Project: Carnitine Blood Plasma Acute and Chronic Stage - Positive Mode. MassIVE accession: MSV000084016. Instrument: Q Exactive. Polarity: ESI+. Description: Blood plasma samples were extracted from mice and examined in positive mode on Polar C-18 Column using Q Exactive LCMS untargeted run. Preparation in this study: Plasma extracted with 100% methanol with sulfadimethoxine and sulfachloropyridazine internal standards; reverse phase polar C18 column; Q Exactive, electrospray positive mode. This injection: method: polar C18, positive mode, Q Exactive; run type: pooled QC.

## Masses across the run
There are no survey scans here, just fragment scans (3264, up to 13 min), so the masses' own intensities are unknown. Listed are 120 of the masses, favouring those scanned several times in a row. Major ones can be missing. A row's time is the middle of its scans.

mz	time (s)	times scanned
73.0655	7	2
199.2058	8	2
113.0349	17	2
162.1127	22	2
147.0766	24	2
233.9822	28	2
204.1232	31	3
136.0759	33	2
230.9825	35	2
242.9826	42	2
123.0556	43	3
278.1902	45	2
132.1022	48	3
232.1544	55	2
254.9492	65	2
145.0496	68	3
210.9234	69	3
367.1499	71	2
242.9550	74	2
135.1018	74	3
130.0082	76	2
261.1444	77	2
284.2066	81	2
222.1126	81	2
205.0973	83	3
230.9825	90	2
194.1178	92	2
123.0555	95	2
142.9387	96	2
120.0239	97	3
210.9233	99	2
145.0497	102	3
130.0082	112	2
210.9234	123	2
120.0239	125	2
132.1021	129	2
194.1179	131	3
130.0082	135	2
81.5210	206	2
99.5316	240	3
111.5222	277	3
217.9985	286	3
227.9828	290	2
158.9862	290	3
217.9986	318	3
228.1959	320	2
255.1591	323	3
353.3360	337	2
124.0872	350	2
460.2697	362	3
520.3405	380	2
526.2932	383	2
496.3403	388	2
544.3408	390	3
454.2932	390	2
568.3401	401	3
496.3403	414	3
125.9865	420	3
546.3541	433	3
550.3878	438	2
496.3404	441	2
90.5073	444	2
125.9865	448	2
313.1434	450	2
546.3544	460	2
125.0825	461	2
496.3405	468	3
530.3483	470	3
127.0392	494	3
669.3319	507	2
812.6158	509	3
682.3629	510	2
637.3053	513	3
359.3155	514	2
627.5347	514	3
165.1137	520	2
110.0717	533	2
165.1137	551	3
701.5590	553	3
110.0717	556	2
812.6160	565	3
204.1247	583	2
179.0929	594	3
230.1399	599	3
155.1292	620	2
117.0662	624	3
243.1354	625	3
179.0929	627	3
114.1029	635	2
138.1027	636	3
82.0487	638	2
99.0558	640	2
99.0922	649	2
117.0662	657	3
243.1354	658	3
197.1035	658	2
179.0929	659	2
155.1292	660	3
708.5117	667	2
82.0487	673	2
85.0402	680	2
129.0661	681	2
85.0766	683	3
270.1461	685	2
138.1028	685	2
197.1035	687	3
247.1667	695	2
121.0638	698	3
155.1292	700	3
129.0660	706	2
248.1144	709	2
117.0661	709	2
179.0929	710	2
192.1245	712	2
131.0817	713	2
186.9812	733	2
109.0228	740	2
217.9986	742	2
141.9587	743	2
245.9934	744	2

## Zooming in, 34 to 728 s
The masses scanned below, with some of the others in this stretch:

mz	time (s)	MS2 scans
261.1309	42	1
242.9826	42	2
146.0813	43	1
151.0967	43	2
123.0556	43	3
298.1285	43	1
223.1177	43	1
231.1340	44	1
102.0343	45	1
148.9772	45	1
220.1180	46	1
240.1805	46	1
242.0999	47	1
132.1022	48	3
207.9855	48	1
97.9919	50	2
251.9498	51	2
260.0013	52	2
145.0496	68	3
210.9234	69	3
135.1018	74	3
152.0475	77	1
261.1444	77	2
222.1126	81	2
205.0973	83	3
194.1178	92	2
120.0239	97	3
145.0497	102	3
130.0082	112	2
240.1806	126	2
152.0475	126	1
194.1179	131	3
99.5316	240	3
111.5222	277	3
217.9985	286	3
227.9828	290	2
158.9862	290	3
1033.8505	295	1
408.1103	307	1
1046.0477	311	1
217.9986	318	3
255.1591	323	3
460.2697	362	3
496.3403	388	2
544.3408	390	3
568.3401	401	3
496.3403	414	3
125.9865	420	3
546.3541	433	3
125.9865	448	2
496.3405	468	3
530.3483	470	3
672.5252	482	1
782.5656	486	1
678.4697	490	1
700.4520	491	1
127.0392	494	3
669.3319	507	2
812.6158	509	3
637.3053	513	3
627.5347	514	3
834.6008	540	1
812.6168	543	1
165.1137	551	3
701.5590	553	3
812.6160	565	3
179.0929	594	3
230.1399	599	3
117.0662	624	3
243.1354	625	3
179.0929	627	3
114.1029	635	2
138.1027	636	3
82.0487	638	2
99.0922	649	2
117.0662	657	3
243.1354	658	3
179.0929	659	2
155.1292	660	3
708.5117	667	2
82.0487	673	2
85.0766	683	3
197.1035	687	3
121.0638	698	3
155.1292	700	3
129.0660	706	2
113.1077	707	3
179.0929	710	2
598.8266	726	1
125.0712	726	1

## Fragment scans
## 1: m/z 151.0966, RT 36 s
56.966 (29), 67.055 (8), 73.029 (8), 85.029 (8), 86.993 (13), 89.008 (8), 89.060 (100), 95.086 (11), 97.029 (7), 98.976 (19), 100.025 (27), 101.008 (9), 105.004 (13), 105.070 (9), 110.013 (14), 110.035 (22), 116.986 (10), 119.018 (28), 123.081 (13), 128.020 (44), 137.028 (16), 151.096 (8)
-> Likely Triethylene glycol, OCCOCCOCCO (C6H14O4, [M+H]+). Much of the strong signal is not assigned to this ion.

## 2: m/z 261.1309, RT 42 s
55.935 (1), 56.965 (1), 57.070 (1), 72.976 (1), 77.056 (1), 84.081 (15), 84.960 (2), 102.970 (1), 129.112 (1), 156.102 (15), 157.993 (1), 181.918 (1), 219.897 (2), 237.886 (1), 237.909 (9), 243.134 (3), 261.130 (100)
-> By mass alone: 84.081 C5H10N+, 57.070 C4H9+. Often a marker: 84.081 (lysine or pipecolate immonium); isomers are possible. No confident formula. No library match.

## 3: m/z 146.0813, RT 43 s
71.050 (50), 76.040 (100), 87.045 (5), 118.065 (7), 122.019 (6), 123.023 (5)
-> Precursor loses C2H5NO2 to 71.050. [M+H]+ of C6H11NO3; best candidate, uncertain: N-Isobutyrylglycine, CC(C)C(=O)NCC(=O)O. Likely class: Carboxylic acids and derivatives.
Possible structures for C6H11NO3 [M+H]+ (probability):
- N-Isobutyrylglycine, CC(C)C(=O)NCC(=O)O (0.66)
- N-butyrylglycine, CCCC(=O)NCC(=O)O (0.11)
- other (0.23)

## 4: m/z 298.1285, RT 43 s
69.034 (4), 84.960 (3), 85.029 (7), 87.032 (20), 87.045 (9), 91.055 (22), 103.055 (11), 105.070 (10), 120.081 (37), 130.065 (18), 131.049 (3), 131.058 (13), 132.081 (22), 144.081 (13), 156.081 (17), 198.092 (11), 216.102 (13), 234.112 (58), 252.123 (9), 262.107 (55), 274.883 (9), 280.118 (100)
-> Precursor loses H2O to 280.118, 2 H2O to 262.107, CH2O2 + H2O to 234.112. Fragment formulas: 262.107 C14H16NO4+, 234.112 C13H16NO3+, 132.081 C9H10N+, 130.065 C9H8N+, 120.081 C8H10N+, 91.055 C7H7+. Ion C14H20NO6+, likely [M+H]+ of C14H19NO6; structure open. Likely class: Carboxylic acids and derivatives.
Possible structures for C14H19NO6 [M+H]+ (probability):
- O=C(O)C(Cc1ccccc1)NCC1(O)OCC(O)C1O (0.24)
- O=C(O)C(Cc1ccccc1)NCC(=O)C(O)C(O)CO (0.19)
- other (0.57)

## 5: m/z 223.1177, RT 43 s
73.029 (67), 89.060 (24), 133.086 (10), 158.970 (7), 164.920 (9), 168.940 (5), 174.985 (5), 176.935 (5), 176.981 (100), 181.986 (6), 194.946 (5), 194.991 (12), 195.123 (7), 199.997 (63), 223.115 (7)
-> Ion formula C9H19O6+; adduct and structure open. Much of the strong signal is not assigned to this ion.

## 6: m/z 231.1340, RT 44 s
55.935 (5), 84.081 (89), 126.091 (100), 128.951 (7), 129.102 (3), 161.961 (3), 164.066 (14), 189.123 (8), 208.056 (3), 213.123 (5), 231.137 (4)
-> Assigned ions: 189.123 C8H17N2O3+, 126.091 C7H12NO+, 84.081 C5H10N+. Likely N,N'-Diacetyl-lysine, CC(=O)NCCCCC(NC(C)=O)C(=O)O (C10H18N2O4, [M+H]+). Likely class: Carboxylic acids and derivatives.
Possible structures for C10H18N2O4 [M+H]+ (probability):
- N,N'-Diacetyl-lysine, CC(=O)NCCCCC(NC(C)=O)C(=O)O (0.76)
- other (0.24)

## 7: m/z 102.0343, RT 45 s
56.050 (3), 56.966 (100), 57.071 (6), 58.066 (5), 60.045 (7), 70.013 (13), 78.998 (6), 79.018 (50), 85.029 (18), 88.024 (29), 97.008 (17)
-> No confident formula. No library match.

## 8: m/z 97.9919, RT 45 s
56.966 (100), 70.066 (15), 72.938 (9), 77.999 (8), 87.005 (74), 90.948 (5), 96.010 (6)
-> Probably not a sample metabolite as such: magnesium adduct ion, MgC2H4NS+.

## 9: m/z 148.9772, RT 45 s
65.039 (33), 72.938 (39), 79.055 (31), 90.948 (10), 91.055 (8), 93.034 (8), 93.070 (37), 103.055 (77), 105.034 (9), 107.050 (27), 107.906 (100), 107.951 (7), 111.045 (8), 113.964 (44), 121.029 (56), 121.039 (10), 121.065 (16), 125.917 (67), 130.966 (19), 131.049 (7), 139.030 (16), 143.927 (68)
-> Likely inorganic or metal-containing ion.

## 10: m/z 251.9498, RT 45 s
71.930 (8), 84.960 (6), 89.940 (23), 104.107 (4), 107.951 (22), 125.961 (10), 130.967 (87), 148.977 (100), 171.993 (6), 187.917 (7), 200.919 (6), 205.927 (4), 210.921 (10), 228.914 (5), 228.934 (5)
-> Likely inorganic or metal-containing ion.

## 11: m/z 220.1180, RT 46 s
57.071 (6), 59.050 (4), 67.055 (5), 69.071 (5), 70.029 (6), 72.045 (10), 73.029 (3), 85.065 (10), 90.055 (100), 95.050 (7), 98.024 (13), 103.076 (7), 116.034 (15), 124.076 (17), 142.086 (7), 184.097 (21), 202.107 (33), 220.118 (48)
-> Putatively pantothenic acid (C9H17NO5, [M+H]+): C(O)C(C)(C)C(O)C(=O)NCCC(=O)O. Compound class: Organooxygen compounds.

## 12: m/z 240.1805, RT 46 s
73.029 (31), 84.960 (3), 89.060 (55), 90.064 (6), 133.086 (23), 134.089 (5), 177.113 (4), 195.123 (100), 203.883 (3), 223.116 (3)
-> Precursor loses C2H7N to 195.123. [M+NH4]+ of C10H22O5; best candidate, uncertain: 3,6,9,12-Tetraoxatetradecan-1-ol, CCOCCOCCOCCOCCO. Likely class: Organooxygen compounds.
Possible structures for C10H22O5 [M+NH4]+ (probability):
- 3,6,9,12-Tetraoxatetradecan-1-ol, CCOCCOCCOCCOCCO (0.68)
- other (0.32)

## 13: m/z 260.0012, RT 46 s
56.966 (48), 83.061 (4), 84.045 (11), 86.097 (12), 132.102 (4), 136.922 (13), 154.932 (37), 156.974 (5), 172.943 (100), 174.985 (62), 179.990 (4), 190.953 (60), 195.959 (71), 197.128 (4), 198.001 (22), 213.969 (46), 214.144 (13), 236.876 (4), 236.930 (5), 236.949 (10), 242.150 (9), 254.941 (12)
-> Likely inorganic or metal-containing ion.

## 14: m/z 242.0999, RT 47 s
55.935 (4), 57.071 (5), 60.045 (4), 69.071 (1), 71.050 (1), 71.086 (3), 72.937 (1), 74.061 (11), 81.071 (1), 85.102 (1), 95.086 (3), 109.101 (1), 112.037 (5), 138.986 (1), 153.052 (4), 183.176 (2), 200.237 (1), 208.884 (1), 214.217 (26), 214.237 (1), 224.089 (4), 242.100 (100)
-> Comes out with scan 11, and the two masses fit one molecule, C9H17NO5, as [M+H]+ there and [M+Na]+ here. So this ion is probably C9H17NNaO5+.

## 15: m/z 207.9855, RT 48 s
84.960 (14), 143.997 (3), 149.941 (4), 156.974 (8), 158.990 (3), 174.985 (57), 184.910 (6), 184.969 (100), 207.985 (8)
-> Likely inorganic or metal-containing ion.

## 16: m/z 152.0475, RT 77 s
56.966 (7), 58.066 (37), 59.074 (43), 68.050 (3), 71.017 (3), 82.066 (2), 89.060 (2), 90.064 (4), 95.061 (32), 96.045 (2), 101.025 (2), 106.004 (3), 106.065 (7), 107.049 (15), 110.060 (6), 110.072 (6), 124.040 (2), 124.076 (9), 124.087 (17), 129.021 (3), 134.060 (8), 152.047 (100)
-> Ion formula C6H11KNO+; adduct and structure open. Another ion of the same compound would help confirm this.

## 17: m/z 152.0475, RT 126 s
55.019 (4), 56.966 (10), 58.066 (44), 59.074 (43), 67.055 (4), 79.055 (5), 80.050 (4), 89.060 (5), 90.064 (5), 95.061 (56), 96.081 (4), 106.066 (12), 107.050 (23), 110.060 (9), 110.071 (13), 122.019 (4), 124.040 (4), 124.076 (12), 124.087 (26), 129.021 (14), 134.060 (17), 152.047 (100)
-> Ion formula C6H11KNO+; adduct and structure open. Another ion of the same compound would help confirm this.

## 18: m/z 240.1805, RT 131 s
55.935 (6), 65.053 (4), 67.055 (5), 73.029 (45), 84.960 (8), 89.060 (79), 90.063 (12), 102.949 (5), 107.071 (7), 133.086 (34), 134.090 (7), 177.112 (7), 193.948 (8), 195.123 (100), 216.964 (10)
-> Precursor loses C2H7N to 195.123. [M+NH4]+ of C10H22O5; best candidate, uncertain: 3,6,9,12-Tetraoxatetradecan-1-ol, CCOCCOCCOCCOCCO. Likely class: Organooxygen compounds.
Possible structures for C10H22O5 [M+NH4]+ (probability):
- 3,6,9,12-Tetraoxatetradecan-1-ol, CCOCCOCCOCCOCCO (0.68)
- other (0.32)

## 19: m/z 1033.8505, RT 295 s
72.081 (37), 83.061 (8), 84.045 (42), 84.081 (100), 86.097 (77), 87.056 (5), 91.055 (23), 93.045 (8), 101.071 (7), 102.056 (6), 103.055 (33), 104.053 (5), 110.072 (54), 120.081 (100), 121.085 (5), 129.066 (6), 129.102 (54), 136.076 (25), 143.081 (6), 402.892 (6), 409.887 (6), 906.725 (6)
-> By mass alone: 120.081 C8H10N+, 110.072 C5H8N3+, 86.097 C5H12N+, 84.081 C5H10N+, 84.045 C4H6NO+. Often a marker: 120.081 (phenylalanine immonium), 110.072 (histidine immonium), 86.097 (leucine or isoleucine immonium); isomers are possible. No confident formula. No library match.

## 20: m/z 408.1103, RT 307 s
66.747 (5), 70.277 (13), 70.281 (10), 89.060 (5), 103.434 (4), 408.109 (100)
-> Ion formula C18H19N5NaO3S+; adduct and structure open. Another ion of the same compound would help confirm this.

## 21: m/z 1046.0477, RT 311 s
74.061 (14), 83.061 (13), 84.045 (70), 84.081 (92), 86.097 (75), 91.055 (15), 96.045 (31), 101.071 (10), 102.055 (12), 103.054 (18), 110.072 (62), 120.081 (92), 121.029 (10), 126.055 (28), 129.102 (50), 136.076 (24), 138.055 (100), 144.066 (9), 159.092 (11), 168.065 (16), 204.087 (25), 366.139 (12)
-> By mass alone: 120.081 C8H10N+, 110.072 C5H8N3+, 86.097 C5H12N+, 84.081 C5H10N+, 84.045 C4H6NO+. Often a marker: 120.081 (phenylalanine immonium), 110.072 (histidine immonium), 86.097 (leucine or isoleucine immonium); isomers are possible. No confident formula. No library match.

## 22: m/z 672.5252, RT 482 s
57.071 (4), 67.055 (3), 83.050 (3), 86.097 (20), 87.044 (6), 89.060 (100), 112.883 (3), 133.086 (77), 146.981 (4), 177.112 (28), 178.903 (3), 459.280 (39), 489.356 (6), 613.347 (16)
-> Assigned product ions: 459.280 C20H43O11+, 177.112 C8H17O4+, 133.086 C6H13O3+, 89.060 C4H9O2+. Ion C34H74NO11+, likely [M+NH4]+ of C34H70O11; structure open. Likely class: Organooxygen compounds.
Possible structures for C34H70O11 [M+NH4]+ (probability):
- CCCCCCCCCCCCCCOCCOCCOCCOCCOCCOCCOCCOCCOCCOCCO (0.28)
- CCCCCCCCCCCCC(C)OCCOCCOCCOCCOCCOCCOCCOCCOCCOCCO (in silico) (0.05)
- other (0.67)

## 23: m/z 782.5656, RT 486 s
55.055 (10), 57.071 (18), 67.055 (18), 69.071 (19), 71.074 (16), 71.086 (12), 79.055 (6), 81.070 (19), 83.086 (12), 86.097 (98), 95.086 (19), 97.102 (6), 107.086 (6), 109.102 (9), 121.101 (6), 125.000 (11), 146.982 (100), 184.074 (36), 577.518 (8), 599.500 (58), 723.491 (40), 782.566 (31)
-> Best ion formula, uncertain: C42H82NNaO8P+. Likely class: Glycerophospholipids.

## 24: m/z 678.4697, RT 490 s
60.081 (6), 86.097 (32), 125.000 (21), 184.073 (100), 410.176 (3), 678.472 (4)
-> Ion C35H69NO9P+, likely [M+H]+ of C35H68NO9P; structure open. Likely class: Glycerophospholipids.

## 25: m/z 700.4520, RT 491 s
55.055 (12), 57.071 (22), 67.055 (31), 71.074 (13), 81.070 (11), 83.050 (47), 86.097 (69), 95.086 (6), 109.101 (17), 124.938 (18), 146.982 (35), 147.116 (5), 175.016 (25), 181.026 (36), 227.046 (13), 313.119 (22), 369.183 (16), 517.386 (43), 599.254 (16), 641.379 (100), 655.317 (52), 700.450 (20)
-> Comes out with scan 24, and the two masses fit one molecule, C35H68NO9P, as [M+H]+ there and [M+Na]+ here. Precursor loses C3H9N to 641.379. Tentatively the lipid PC 27:1;O (C35H68NO9P, [M+Na]+).

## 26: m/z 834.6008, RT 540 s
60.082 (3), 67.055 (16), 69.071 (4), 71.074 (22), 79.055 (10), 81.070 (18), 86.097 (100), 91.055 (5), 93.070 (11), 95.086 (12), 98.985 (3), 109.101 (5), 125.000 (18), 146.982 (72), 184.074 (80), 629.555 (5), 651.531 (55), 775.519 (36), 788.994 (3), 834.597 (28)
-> Ion C46H86NNaO8P+, likely [M+Na]+ of C46H86NO8P; structure open. Likely class: Glycerophospholipids.

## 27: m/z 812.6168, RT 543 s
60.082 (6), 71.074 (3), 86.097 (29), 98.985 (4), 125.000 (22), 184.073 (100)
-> Elutes with scan 26, and the two masses fit one molecule, C46H86NO8P, as [M+Na]+ there and [M+H]+ here. Lipid: PC 38:3 (C46H86NO8P, [M+H]+).

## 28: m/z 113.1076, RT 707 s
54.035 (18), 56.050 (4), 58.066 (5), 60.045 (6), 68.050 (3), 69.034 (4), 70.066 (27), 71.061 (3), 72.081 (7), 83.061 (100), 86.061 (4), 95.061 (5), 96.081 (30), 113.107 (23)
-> Ion C6H13N2+, likely [M+H]+ of C6H12N2; structure open.

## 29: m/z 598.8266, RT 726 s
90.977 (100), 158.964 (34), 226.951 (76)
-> Likely inorganic or metal-containing ion.

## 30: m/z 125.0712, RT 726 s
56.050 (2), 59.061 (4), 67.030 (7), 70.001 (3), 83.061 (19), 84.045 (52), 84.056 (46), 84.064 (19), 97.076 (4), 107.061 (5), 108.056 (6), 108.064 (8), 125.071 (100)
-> Precursor loses C2H2O to 83.061. Ion formula C6H9N2O+; adduct and structure open.

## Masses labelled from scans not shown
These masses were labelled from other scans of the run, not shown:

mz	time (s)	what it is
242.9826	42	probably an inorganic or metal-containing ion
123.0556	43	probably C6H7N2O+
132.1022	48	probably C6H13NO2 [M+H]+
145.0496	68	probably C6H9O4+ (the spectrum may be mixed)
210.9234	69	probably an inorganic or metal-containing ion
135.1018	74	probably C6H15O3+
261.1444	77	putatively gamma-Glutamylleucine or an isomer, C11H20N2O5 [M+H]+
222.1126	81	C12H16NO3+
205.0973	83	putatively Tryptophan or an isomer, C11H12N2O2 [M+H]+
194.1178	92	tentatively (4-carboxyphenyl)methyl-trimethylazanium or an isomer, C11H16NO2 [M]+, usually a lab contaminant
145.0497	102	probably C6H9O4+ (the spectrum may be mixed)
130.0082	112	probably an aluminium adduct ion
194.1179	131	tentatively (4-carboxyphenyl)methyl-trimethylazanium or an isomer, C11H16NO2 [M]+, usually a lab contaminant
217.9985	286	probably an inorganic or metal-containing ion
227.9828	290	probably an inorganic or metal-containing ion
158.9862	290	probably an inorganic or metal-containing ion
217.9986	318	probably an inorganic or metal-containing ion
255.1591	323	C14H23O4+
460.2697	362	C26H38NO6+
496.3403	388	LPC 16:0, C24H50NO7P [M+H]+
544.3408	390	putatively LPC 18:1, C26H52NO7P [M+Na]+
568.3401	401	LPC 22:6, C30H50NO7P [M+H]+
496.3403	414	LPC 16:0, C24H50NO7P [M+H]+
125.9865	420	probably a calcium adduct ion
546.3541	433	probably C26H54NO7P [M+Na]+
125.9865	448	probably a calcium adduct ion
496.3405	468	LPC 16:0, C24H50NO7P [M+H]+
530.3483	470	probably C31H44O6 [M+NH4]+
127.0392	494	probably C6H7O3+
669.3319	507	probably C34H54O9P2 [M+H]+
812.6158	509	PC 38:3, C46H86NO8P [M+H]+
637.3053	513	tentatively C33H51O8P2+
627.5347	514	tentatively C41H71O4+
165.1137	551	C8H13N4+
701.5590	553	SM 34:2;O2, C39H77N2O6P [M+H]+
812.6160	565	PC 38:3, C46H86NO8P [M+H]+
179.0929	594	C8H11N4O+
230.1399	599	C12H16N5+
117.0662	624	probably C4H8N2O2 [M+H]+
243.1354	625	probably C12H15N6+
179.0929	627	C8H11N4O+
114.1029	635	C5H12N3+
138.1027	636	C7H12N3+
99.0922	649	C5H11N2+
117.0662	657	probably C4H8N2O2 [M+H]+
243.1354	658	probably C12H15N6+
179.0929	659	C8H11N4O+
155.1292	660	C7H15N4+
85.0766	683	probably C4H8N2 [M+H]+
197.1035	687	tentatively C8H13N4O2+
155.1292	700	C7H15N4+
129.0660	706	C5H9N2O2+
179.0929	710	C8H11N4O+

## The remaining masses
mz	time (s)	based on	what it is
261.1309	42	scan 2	unlabelled
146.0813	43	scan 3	tentatively N-Isobutyrylglycine, C6H11NO3 [M+H]+
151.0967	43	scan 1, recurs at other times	likely Triethylene glycol, C6H14O4 [M+H]+ (the spectrum may be mixed), usually a lab contaminant (perhaps background, or a peak's tail)
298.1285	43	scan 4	probably C14H19NO6 [M+H]+
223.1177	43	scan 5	probably C9H19O6+ (the spectrum may be mixed)
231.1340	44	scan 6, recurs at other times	likely N,N'-Diacetyl-lysine, C10H18N2O4 [M+H]+ (perhaps background, or a peak's tail)
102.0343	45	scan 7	unlabelled
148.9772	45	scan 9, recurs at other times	probably an inorganic or metal-containing ion (perhaps background, or a peak's tail)
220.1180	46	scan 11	putatively pantothenic acid, C9H17NO5 [M+H]+
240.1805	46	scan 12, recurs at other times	tentatively 3,6,9,12-Tetraoxatetradecan-1-ol, C10H22O5 [M+NH4]+, usually a lab contaminant (perhaps background, or a peak's tail)
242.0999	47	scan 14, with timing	probably [M+Na]+ of the molecule that gives 220.1180 (putatively pantothenic acid)
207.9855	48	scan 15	probably an inorganic or metal-containing ion
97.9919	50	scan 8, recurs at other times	probably a magnesium adduct ion (perhaps background, or a peak's tail)
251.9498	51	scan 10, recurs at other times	probably an inorganic or metal-containing ion (perhaps background, or a peak's tail)
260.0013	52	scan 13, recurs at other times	probably an inorganic or metal-containing ion (perhaps background, or a peak's tail)
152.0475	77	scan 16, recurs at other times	probably C6H11KNO+ (perhaps background, or a peak's tail)
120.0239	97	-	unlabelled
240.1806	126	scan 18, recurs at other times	tentatively 3,6,9,12-Tetraoxatetradecan-1-ol, C10H22O5 [M+NH4]+, usually a lab contaminant (perhaps background, or a peak's tail)
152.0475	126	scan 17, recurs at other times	probably C6H11KNO+ (perhaps background, or a peak's tail)
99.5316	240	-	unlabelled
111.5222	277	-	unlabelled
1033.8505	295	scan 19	unlabelled
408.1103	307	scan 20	probably C18H19N5NaO3S+
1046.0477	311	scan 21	unlabelled
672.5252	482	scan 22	probably C34H70O11 [M+NH4]+
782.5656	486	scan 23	tentatively C42H82NNaO8P+
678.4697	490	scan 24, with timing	probably [M+H]+ of the molecule that gives 700.4520 (tentatively PC 27:1;O)
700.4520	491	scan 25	tentatively PC 27:1;O, C35H68NO9P [M+Na]+
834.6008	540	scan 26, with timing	probably [M+Na]+ of the molecule that gives 812.6168 (PC 38:3)
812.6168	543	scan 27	PC 38:3, C46H86NO8P [M+H]+
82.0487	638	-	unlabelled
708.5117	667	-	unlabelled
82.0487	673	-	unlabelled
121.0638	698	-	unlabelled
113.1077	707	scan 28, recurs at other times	probably C6H12N2 [M+H]+ (perhaps background, or a peak's tail)
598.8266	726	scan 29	probably an inorganic or metal-containing ion
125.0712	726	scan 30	probably C6H9N2O+

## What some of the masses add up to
- At 46 s, 2 masses probably come from one molecule, putatively pantothenic acid (C9H17NO5): 220.1180 [M+H]+ and 242.0999 [M+Na]+.
- At 491 s, 2 masses probably come from one molecule, tentatively PC 27:1;O (C35H68NO9P): 700.4520 [M+Na]+ and 678.4697 [M+H]+.
- At 543 s, 2 masses probably come from one molecule, PC 38:3 (C46H86NO8P): 812.6168 [M+H]+ and 834.6008 [M+Na]+.